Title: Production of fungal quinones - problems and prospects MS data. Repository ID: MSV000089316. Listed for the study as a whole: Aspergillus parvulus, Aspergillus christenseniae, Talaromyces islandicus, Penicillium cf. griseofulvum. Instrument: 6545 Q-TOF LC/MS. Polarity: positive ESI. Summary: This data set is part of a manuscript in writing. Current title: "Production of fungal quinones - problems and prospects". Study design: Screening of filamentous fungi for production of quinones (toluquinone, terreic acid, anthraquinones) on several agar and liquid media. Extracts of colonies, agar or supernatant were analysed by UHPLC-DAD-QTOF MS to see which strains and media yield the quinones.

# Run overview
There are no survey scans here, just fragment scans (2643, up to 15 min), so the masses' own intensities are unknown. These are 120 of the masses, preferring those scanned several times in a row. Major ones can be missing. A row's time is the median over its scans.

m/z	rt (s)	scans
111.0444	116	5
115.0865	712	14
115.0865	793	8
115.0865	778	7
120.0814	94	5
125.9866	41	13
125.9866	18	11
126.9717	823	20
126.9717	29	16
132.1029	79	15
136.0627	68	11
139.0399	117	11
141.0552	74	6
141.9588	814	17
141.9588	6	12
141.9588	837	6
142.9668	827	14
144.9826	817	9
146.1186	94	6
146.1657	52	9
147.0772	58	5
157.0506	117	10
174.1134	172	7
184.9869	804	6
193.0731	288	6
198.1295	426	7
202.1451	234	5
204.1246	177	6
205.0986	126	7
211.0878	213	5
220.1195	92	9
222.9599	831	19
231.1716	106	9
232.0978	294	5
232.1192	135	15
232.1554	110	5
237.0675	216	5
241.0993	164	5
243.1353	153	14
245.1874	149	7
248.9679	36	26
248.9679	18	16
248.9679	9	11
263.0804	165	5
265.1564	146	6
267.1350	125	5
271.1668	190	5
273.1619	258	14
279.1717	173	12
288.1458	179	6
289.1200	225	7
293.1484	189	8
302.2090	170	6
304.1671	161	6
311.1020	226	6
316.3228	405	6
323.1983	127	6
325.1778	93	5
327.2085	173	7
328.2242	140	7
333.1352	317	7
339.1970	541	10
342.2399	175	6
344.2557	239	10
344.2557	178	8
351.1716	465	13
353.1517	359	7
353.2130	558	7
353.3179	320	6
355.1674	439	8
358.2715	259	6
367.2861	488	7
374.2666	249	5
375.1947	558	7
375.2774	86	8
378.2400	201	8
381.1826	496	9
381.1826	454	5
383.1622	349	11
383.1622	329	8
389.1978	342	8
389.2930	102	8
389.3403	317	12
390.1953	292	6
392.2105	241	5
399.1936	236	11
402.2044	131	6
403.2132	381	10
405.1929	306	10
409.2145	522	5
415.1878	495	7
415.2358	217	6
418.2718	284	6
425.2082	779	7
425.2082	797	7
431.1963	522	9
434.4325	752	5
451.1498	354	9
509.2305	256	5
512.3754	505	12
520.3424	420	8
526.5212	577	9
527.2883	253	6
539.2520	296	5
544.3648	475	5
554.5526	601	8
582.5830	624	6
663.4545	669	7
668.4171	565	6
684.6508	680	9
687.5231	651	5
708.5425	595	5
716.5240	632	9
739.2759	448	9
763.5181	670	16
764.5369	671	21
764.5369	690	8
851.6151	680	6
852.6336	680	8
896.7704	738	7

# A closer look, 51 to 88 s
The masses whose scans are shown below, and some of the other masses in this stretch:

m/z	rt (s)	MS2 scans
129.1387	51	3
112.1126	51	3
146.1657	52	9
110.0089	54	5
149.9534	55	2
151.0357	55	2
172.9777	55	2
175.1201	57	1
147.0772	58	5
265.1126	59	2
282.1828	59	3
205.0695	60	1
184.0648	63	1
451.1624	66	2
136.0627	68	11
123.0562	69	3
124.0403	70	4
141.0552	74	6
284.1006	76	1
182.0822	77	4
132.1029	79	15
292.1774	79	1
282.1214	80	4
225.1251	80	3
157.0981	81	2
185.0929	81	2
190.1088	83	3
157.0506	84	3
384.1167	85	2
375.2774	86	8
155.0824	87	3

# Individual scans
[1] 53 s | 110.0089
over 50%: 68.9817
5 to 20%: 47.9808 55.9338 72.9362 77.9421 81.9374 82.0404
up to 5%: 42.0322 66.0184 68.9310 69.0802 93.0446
Likely inorganic or metal-containing ion. Confidence 0.80.

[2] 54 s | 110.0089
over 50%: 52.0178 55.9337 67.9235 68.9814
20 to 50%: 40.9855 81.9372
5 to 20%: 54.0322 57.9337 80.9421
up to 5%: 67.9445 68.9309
Ion formula probably CH4NO5+. A better scan would help confirm this. Much of the strong signal is not assigned to this ion.

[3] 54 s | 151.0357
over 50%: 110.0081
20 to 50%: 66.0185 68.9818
Ion formula probably C3H7N2O5+. Another ion of the same compound would help confirm this. Confidence 0.71.
Peaks:
110.0081 CH4NO5+ (loss of C2H3N)

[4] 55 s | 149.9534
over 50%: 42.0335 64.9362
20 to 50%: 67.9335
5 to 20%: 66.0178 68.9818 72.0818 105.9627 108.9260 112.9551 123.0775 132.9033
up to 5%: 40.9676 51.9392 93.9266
Likely inorganic or metal-containing ion. Confidence 0.80.

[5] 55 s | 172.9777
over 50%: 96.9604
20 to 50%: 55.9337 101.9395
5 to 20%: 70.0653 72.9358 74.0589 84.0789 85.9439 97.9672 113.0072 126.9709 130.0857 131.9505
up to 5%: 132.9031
Likely inorganic or metal-containing ion. Confidence 0.80.

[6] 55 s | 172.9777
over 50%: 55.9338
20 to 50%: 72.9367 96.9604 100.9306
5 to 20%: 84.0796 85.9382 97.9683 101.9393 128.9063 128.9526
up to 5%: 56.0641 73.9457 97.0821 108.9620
Likely inorganic or metal-containing ion. Confidence 0.80.

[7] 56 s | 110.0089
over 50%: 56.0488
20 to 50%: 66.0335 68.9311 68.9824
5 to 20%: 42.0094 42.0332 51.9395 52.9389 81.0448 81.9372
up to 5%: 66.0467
Ion formula probably CH4NO5+. A better scan would help confirm this. Much of the strong signal is not assigned to this ion.

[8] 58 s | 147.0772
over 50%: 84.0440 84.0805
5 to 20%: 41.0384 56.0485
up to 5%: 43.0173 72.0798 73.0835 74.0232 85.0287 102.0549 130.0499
Formula C5H10N2O3, ion [M+H]+. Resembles Glutamine (O=C(O)C(N)CCC(=N)O) but not peak for peak; possibly an isomer. (Organic acids and derivatives / Carboxylic acids and derivatives).
Peaks:
130.0499 C5H8NO3+ (loss of NH3)
102.0549 C4H8NO2+ (loss of CH3NO)
85.0287 C4H5O2+ (loss of CH6N2O)
84.0440 C4H6NO+ (loss of CH5NO2)
56.0485 C3H6N+ (loss of C2H5NO3)

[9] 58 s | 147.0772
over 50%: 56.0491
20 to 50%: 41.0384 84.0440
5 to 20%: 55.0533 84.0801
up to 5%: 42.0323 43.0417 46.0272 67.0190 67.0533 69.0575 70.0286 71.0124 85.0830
[M+H]+ of C5H10N2O3, probably Glutamine, NC(=O)CCC(N)C(=O)O. Confidence 0.86. Likely class: Carboxylic acids and derivatives.
Ranked candidates for C5H10N2O3 [M+H]+:
Glutamine, NC(=O)CCC(N)C(=O)O: 86%
other: 14%
Peaks:
84.0440 C4H6NO+ (loss of CH5NO2)
56.0491 C3H6N+ (loss of C2H5NO3)
55.0533 C4H7+ (loss of CH4N2O3)
41.0384 C3H5+ (loss of C2H6N2O3)

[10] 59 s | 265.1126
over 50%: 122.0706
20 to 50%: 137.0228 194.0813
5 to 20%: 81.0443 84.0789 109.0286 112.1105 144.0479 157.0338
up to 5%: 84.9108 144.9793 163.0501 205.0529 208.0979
Ion formula probably C12H17N4OS+. Confidence 0.87. Likely class: Diazines. A better scan would help confirm this.
Peaks:
144.0479 C6H10NOS+ (loss of C6H7N3)
122.0706 C6H8N3+ (loss of C6H9NOS)
81.0443 C4H5N2+ (loss of C8H12N2OS)

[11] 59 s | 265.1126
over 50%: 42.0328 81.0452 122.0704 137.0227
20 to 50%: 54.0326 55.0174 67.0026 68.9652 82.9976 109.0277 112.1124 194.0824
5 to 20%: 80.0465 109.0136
Ion formula probably C12H17N4OS+. Confidence 0.88. Likely class: Diazines.
Peaks:
122.0704 C6H8N3+ (loss of C6H9NOS)
112.1124 C7H14N+ (loss of C5H3N3OS)
109.0277 C4H3N3O+•
81.0452 C4H5N2+ (loss of C8H12N2OS)
55.0174 C3H3O+
54.0326 C3H4N+
42.0328 C2H4N+

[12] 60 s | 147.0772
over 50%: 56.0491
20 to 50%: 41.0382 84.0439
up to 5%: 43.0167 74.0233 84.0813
[M+H]+ of C5H10N2O3, probably Glutamine, NC(=O)CCC(N)C(=O)O. Confidence 0.88. Likely class: Carboxylic acids and derivatives.
Ranked candidates for C5H10N2O3 [M+H]+:
Glutamine, NC(=O)CCC(N)C(=O)O: 88%
other: 12%
Peaks:
84.0439 C4H6NO+ (loss of CH5NO2)
56.0491 C3H6N+ (loss of C2H5NO3)
41.0382 C3H5+ (loss of C2H6N2O3)

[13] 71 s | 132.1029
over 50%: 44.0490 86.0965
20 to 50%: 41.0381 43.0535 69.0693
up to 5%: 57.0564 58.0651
[M+H]+ of C6H13NO2; a weak lead is Isoleucine, CCC(C)C(N)C(=O)O or something close to it. Confidence 0.66. Likely class: Carboxylic acids and derivatives.
Peaks:
86.0965 C5H12N+ (loss of CH2O2)
69.0693 C5H9+ (loss of CH5NO2)
44.0490 C2H6N+ (loss of C4H8O2)
43.0535 C3H7+ (loss of C3H7NO2)
41.0381 C3H5+ (loss of C3H9NO2)

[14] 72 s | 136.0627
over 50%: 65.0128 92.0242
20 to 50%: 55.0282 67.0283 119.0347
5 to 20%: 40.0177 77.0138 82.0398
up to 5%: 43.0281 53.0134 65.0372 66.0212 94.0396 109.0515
Neutral formula C5H5N5 ([M+H]+); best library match Adenine, SMILES c12ncnc(N)c1nc[nH]2. Class: Imidazopyrimidines.
Peaks:
119.0347 C5H3N4+ (loss of NH3)
109.0515 C4H5N4+ (loss of HCN)
94.0396 C4H4N3+ (loss of CH2N2)
92.0242 C4H2N3+ (loss of CH4N2)
82.0398 C3H4N3+ (loss of C2H2N2)
77.0138 C4HN2+ (loss of CH5N3)
67.0283 C3H3N2+ (loss of C2H3N3)
65.0128 C3HN2+ (loss of C2H5N3)
55.0282 C2H3N2+ (loss of C3H3N3)
53.0134 C2HN2+ (loss of C3H5N3)
40.0177 C2H2N+ (loss of C3H4N4)

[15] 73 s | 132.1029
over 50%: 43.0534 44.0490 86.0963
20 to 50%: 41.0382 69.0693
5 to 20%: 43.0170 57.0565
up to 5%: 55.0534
[M+H]+ of C6H13NO2; a weak lead is Isoleucine, CCC(C)C(N)C(=O)O or something close to it. Confidence 0.66. Likely class: Carboxylic acids and derivatives.
Peaks:
86.0963 C5H12N+ (loss of CH2O2)
69.0693 C5H9+ (loss of CH5NO2)
44.0490 C2H6N+ (loss of C4H8O2)
43.0534 C3H7+ (loss of C3H7NO2)
43.0170 C2H3O+ (loss of C4H11NO)
41.0382 C3H5+ (loss of C3H9NO2)

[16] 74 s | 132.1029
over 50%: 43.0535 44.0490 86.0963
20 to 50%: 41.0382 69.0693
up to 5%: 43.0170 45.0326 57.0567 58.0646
[M+H]+ of C6H13NO2; a weak lead is Isoleucine, CCC(C)C(N)C(=O)O or something close to it. Confidence 0.66. Likely class: Carboxylic acids and derivatives.
Peaks:
86.0963 C5H12N+ (loss of CH2O2)
69.0693 C5H9+ (loss of CH5NO2)
44.0490 C2H6N+ (loss of C4H8O2)
43.0535 C3H7+ (loss of C3H7NO2)
41.0382 C3H5+ (loss of C3H9NO2)

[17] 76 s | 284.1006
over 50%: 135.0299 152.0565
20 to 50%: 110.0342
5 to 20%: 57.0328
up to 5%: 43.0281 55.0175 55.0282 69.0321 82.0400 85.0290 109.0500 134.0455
Ion C10H14N5O5+, likely [M+H]+ of C10H13N5O5; structure open. Confidence 0.92. Likely class: Purine nucleosides.
Ranked candidates for C10H13N5O5 [M+H]+:
Guanosine, Nc1nc2c(ncn2C2OC(CO)C(O)C2O)c(=O)[nH]1: 40%
other: 60%
Peaks:
152.0565 C5H6N5O+ (loss of C5H8O4)
135.0299 C5H3N4O+ (loss of C5H11NO4)
110.0342 C4H4N3O+ (loss of C6H10N2O4)
57.0328 C3H5O+

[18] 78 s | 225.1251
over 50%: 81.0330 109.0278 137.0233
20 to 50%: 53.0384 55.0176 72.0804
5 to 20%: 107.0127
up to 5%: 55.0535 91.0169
Ion C11H17N2O3+, likely [M+H]+ of C11H16N2O3; structure open. Confidence 0.99. Likely class: Benzene and substituted derivatives.
Ranked candidates for C11H16N2O3 [M+H]+:
N-(4-aminobutyl)-2,5-dihydroxybenzamide, NCCCCNC(=O)c1cc(O)ccc1O: 17%
Aminochelin, NCCCCNC(=O)c1cccc(O)c1O: 13%
N-(1-aminobutyl)-2,3-dihydroxybenzamide, CCCC(N)NC(=O)c1cccc(O)c1O: 3%
other: 67%
Peaks:
137.0233 C7H5O3+ (loss of C4H12N2)
109.0278 C6H5O2+ (loss of C5H12N2O)
81.0330 C5H5O+ (loss of C6H12N2O2)
72.0804 C4H10N+ (loss of C7H7NO3)
55.0535 C4H7+ (loss of C7H10N2O3)
55.0176 C3H3O+ (loss of C8H14N2O2)
53.0384 C4H5+ (loss of C7H12N2O3)

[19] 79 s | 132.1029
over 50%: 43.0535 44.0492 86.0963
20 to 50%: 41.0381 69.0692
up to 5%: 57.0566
[M+H]+ of C6H13NO2; a weak lead is Isoleucine, CCC(C)C(N)C(=O)O or something close to it. Confidence 0.66. Likely class: Carboxylic acids and derivatives.
Peaks:
86.0963 C5H12N+ (loss of CH2O2)
69.0692 C5H9+ (loss of CH5NO2)
44.0492 C2H6N+ (loss of C4H8O2)
43.0535 C3H7+ (loss of C3H7NO2)
41.0381 C3H5+ (loss of C3H9NO2)

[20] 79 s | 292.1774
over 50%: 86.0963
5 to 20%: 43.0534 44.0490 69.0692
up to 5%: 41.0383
Tentative formulas, best first: C13H26NO6+ 0.85; C14H30NOS2+ 0.08. Assuming C13H26NO6+: fragment formulas: 86.0963 C5H12N+, 69.0692 C5H9+, 44.0490 C2H6N+, 43.0534 C3H7+. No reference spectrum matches.

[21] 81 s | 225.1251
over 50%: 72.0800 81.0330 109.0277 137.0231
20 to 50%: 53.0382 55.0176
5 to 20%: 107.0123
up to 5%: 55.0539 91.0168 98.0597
Ion C11H17N2O3+, likely [M+H]+ of C11H16N2O3; structure open. Confidence 0.99. Likely class: Benzene and substituted derivatives.
Ranked candidates for C11H16N2O3 [M+H]+:
N-(4-aminobutyl)-2,5-dihydroxybenzamide, NCCCCNC(=O)c1cc(O)ccc1O: 17%
Aminochelin, NCCCCNC(=O)c1cccc(O)c1O: 13%
N-(1-aminobutyl)-2,3-dihydroxybenzamide, CCCC(N)NC(=O)c1cccc(O)c1O: 3%
other: 67%
Peaks:
137.0231 C7H5O3+ (loss of C4H12N2)
109.0277 C6H5O2+ (loss of C5H12N2O)
81.0330 C5H5O+ (loss of C6H12N2O2)
72.0800 C4H10N+ (loss of C7H7NO3)
55.0176 C3H3O+ (loss of C8H14N2O2)
53.0382 C4H5+ (loss of C7H12N2O3)

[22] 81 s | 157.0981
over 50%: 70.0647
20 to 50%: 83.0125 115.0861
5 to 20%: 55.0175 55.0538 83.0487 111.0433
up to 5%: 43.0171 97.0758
The ion is C7H13N2O2+. Confidence 1.00.
Peaks:
115.0861 C5H11N2O+ (loss of C2H2O)
111.0433 C6H7O2+ (loss of CH6N2)
97.0758 C5H9N2+ (loss of C2H4O2)
83.0487 C5H7O+ (loss of C2H6N2O)
83.0125 C4H3O2+ (loss of C3H10N2)
70.0647 C4H8N+ (loss of C3H5NO2)
55.0538 C4H7+ (loss of C3H6N2O2)
55.0175 C3H3O+ (loss of C4H10N2O)

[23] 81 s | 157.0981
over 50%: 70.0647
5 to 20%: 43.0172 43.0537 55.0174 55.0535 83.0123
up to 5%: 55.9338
Ion C7H13N2O2+, likely [M+H]+ of C7H12N2O2; structure open. Confidence 0.80.
Ranked candidates for C7H12N2O2 [M+H]+:
CC(=O)NC1CCCNC1=O: 7%
1-acetylpyrrolidine-2-carboxamide, CC(=O)N1CCCC1C(N)=O: 4%
other: 89%
Peaks:
83.0123 C4H3O2+ (loss of C3H10N2)
70.0647 C4H8N+ (loss of C3H5NO2)
55.0535 C4H7+ (loss of C3H6N2O2)
55.0174 C3H3O+ (loss of C4H10N2O)
43.0537 C3H7+ (loss of C4H6N2O2)
43.0172 C2H3O+ (loss of C5H10N2O)

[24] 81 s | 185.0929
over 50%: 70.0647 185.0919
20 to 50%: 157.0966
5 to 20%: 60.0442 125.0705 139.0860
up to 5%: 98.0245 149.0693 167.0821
The ion is C8H13N2O3+. Confidence 1.00. Likely class: Carboxylic acids and derivatives.
Ranked candidates for C8H12N2O3 [M+H]+:
O=C1NC(CO)C(=O)N2CCCC12: 47%
other: 53%
Peaks:
185.0919 C8H13N2O3+ (precursor)
167.0821 C8H11N2O2+ (loss of H2O)
157.0966 C7H13N2O2+ (loss of CO)
139.0860 C7H11N2O+ (loss of CH2O2)
125.0705 C6H9N2O+ (loss of C2H4O2)
70.0647 C4H8N+ (loss of C4H5NO3)
60.0442 C2H6NO+ (loss of C6H7NO2)

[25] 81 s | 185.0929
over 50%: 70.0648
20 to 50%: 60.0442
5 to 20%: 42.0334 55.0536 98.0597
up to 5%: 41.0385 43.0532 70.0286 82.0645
Ion C8H13N2O3+, likely [M+H]+ of C8H12N2O3; structure open. Confidence 0.97. Likely class: Carboxylic acids and derivatives.
Peaks:
98.0597 C5H8NO+ (loss of C3H5NO2)
70.0648 C4H8N+ (loss of C4H5NO3)
60.0442 C2H6NO+ (loss of C6H7NO2)
55.0536 C4H7+ (loss of C4H6N2O3)
42.0334 C2H4N+ (loss of C6H9NO3)

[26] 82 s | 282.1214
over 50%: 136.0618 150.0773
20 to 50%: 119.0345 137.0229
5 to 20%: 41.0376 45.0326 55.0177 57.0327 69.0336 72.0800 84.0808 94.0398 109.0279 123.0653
The ion is C11H16N5O4+. Confidence 1.00. Likely class: Purine nucleosides.
Peaks:
150.0773 C6H8N5+ (loss of C5H8O4)
137.0229 C7H5O3+ (loss of C4H11N5O)
136.0618 C5H6N5+ (loss of C6H10O4)
109.0279 C6H5O2+ (loss of C5H11N5O2)
94.0398 C4H4N3+ (loss of C7H12N2O4)
84.0808 C5H10N+ (loss of C6H6N4O4)
72.0800 C4H10N+
69.0336 C4H5O+
57.0327 C3H5O+
55.0177 C3H3O+
45.0326 C2H5O+
41.0376 C3H5+

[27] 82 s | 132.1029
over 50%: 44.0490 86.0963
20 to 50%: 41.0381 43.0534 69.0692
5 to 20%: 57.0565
[M+H]+ of C6H13NO2; a weak lead is Isoleucine, CCC(C)C(N)C(=O)O or something close to it. Confidence 0.66. Likely class: Carboxylic acids and derivatives.
Peaks:
86.0963 C5H12N+ (loss of CH2O2)
69.0692 C5H9+ (loss of CH5NO2)
44.0490 C2H6N+ (loss of C4H8O2)
43.0534 C3H7+ (loss of C3H7NO2)
41.0381 C3H5+ (loss of C3H9NO2)

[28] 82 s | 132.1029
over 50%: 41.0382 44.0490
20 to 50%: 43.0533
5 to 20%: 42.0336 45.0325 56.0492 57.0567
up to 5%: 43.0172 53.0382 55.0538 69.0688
Ion C6H14NO2+, likely [M+H]+ of C6H13NO2; structure open. Confidence 1.00. Likely class: Carboxylic acids and derivatives.
Ranked candidates for C6H13NO2 [M+H]+:
Leucine, CC(C)CC(N)C(=O)O: 40%
Isoleucine, CCC(C)C(N)C(=O)O: 20%
other: 40%
Peaks:
56.0492 C3H6N+ (loss of C3H8O2)
55.0538 C4H7+ (loss of C2H7NO2)
45.0325 C2H5O+ (loss of C4H9NO)
44.0490 C2H6N+ (loss of C4H8O2)
43.0533 C3H7+ (loss of C3H7NO2)
42.0336 C2H4N+ (loss of C4H10O2)
41.0382 C3H5+ (loss of C3H9NO2)

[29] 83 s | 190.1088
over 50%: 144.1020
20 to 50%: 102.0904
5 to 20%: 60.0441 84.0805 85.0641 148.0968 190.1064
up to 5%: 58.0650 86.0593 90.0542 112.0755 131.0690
The ion is C8H16NO4+. Confidence 1.00.
Peaks:
190.1064 C8H16NO4+ (precursor)
148.0968 C6H14NO3+ (loss of C2H2O)
144.1020 C7H14NO2+ (loss of CH2O2)
131.0690 C6H11O3+ (loss of C2H5NO)
102.0904 C5H12NO+ (loss of C3H4O3)
85.0641 C5H9O+ (loss of C3H7NO3)
84.0805 C5H10N+ (loss of C3H6O4)
60.0441 C2H6NO+ (loss of C6H10O3)

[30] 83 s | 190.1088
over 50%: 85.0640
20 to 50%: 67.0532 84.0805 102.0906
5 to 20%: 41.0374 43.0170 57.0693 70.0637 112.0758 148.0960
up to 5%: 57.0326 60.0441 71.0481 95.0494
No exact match. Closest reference: Alaremycin 2, CC(=O)NC(C)C(=O)CCC(=O)O ([M+H]+ 188.0917), shifted by +2.0157 (+H2). Ion C8H16NO4+, neutral C8H15NO4. The scaffold is a hypothesis.
Peaks:
112.0758 C6H10NO+ (loss of C2H6O3)
102.0906 C5H12NO+ (loss of C3H4O3)
95.0494 C6H7O+
85.0640 C5H9O+ (loss of C3H7NO3)
84.0805 C5H10N+ (loss of C3H6O4)
71.0481 C4H7O+ (loss of C4H9NO3)
67.0532 C5H7+ (loss of C3H9NO4)
60.0441 C2H6NO+ (loss of C6H10O3)
57.0693 C4H9+ (loss of C4H7NO4)
57.0326 C3H5O+ (loss of C5H11NO3)
43.0170 C2H3O+ (loss of C6H13NO3)
41.0374 C3H5+ (loss of C5H11NO4)

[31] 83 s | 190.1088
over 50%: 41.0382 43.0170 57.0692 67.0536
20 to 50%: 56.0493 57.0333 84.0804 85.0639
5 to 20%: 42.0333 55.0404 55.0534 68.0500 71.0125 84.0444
The ion is C8H16NO4+. Confidence 0.98.
Peaks:
85.0639 C5H9O+ (loss of C3H7NO3)
84.0804 C5H10N+ (loss of C3H6O4)
84.0444 C4H6NO+ (loss of C4H10O3)
71.0125 C3H3O2+ (loss of C5H13NO2)
68.0500 C4H6N+ (loss of C4H10O4)
67.0536 C5H7+ (loss of C3H9NO4)
57.0692 C4H9+ (loss of C4H7NO4)
57.0333 C3H5O+ (loss of C5H11NO3)
56.0493 C3H6N+ (loss of C5H10O4)
55.0534 C4H7+ (loss of C4H9NO4)
43.0170 C2H3O+ (loss of C6H13NO3)
42.0333 C2H4N+ (loss of C6H12O4)
41.0382 C3H5+ (loss of C5H11NO4)

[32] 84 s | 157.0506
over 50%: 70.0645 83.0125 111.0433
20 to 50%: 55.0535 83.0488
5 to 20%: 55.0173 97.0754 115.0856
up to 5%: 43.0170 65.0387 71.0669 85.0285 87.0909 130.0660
Precursor loses CH2O2 to 111.0433, C2H2O3 to 83.0488. By mass alone: 97.0754 C5H9N2+, 83.0125 C4H3O2+, 70.0645 C4H8N+, 55.0535 C4H7+, 55.0173 C3H3O+. No confident formula. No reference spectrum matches.

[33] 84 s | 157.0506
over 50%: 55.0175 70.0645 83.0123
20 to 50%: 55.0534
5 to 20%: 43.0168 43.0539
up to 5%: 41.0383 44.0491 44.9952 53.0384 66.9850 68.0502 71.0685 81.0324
By mass alone: 83.0123 C4H3O2+, 70.0645 C4H8N+, 55.0534 C4H7+, 55.0175 C3H3O+, 43.0539 C3H7+. No confident formula. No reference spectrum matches.

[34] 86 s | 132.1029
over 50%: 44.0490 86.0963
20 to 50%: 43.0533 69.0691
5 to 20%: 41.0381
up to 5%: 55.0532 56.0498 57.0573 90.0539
[M+H]+ of C6H13NO2; a weak lead is Isoleucine, CCC(C)C(N)C(=O)O or something close to it. Confidence 0.66. Likely class: Carboxylic acids and derivatives.
Peaks:
86.0963 C5H12N+ (loss of CH2O2)
69.0691 C5H9+ (loss of CH5NO2)
44.0490 C2H6N+ (loss of C4H8O2)
43.0533 C3H7+ (loss of C3H7NO2)
41.0381 C3H5+ (loss of C3H9NO2)

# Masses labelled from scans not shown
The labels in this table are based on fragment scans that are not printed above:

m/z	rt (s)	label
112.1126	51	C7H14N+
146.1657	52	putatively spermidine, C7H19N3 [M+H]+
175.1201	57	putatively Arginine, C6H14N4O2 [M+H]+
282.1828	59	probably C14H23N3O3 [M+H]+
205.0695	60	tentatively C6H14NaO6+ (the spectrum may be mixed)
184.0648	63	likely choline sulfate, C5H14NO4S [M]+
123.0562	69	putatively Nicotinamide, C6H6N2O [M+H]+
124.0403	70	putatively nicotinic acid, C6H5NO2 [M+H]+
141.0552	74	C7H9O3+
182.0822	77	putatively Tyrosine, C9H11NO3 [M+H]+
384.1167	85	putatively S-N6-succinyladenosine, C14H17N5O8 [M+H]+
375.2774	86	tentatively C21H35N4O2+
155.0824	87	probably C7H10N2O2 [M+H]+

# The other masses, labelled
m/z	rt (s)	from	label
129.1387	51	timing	probably [M+H-NH3]+ of the molecule that gives 146.1657 (putatively spermidine)
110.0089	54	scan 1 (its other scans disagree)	probably an inorganic or metal-containing ion
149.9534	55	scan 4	probably an inorganic or metal-containing ion
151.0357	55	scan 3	tentatively C3H7N2O5+
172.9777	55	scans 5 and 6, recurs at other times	probably an inorganic or metal-containing ion (perhaps background, or a peak's tail)
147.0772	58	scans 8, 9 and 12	likely Glutamine, C5H10N2O3 [M+H]+
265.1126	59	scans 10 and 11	tentatively C12H17N4OS+
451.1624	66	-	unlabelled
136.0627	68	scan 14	putatively Adenine, C5H5N5 [M+H]+
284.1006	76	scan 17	probably C10H13N5O5 [M+H]+
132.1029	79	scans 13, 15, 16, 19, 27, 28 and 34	tentatively Isoleucine or an isomer, C6H13NO2 [M+H]+
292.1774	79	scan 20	unlabelled
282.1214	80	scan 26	C11H16N5O4+
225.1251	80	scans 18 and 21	probably C11H16N2O3 [M+H]+
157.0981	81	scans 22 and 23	probably C7H12N2O2 [M+H]+
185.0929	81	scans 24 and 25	probably C8H12N2O3 [M+H]+
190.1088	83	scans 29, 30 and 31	probably C8H15NO4 [M+H]+
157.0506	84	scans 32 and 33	unlabelled

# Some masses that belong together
- At 52 s, 2 masses probably come from one molecule, putatively spermidine (C7H19N3): 146.1657 [M+H]+ and 129.1387 [M+H-NH3]+.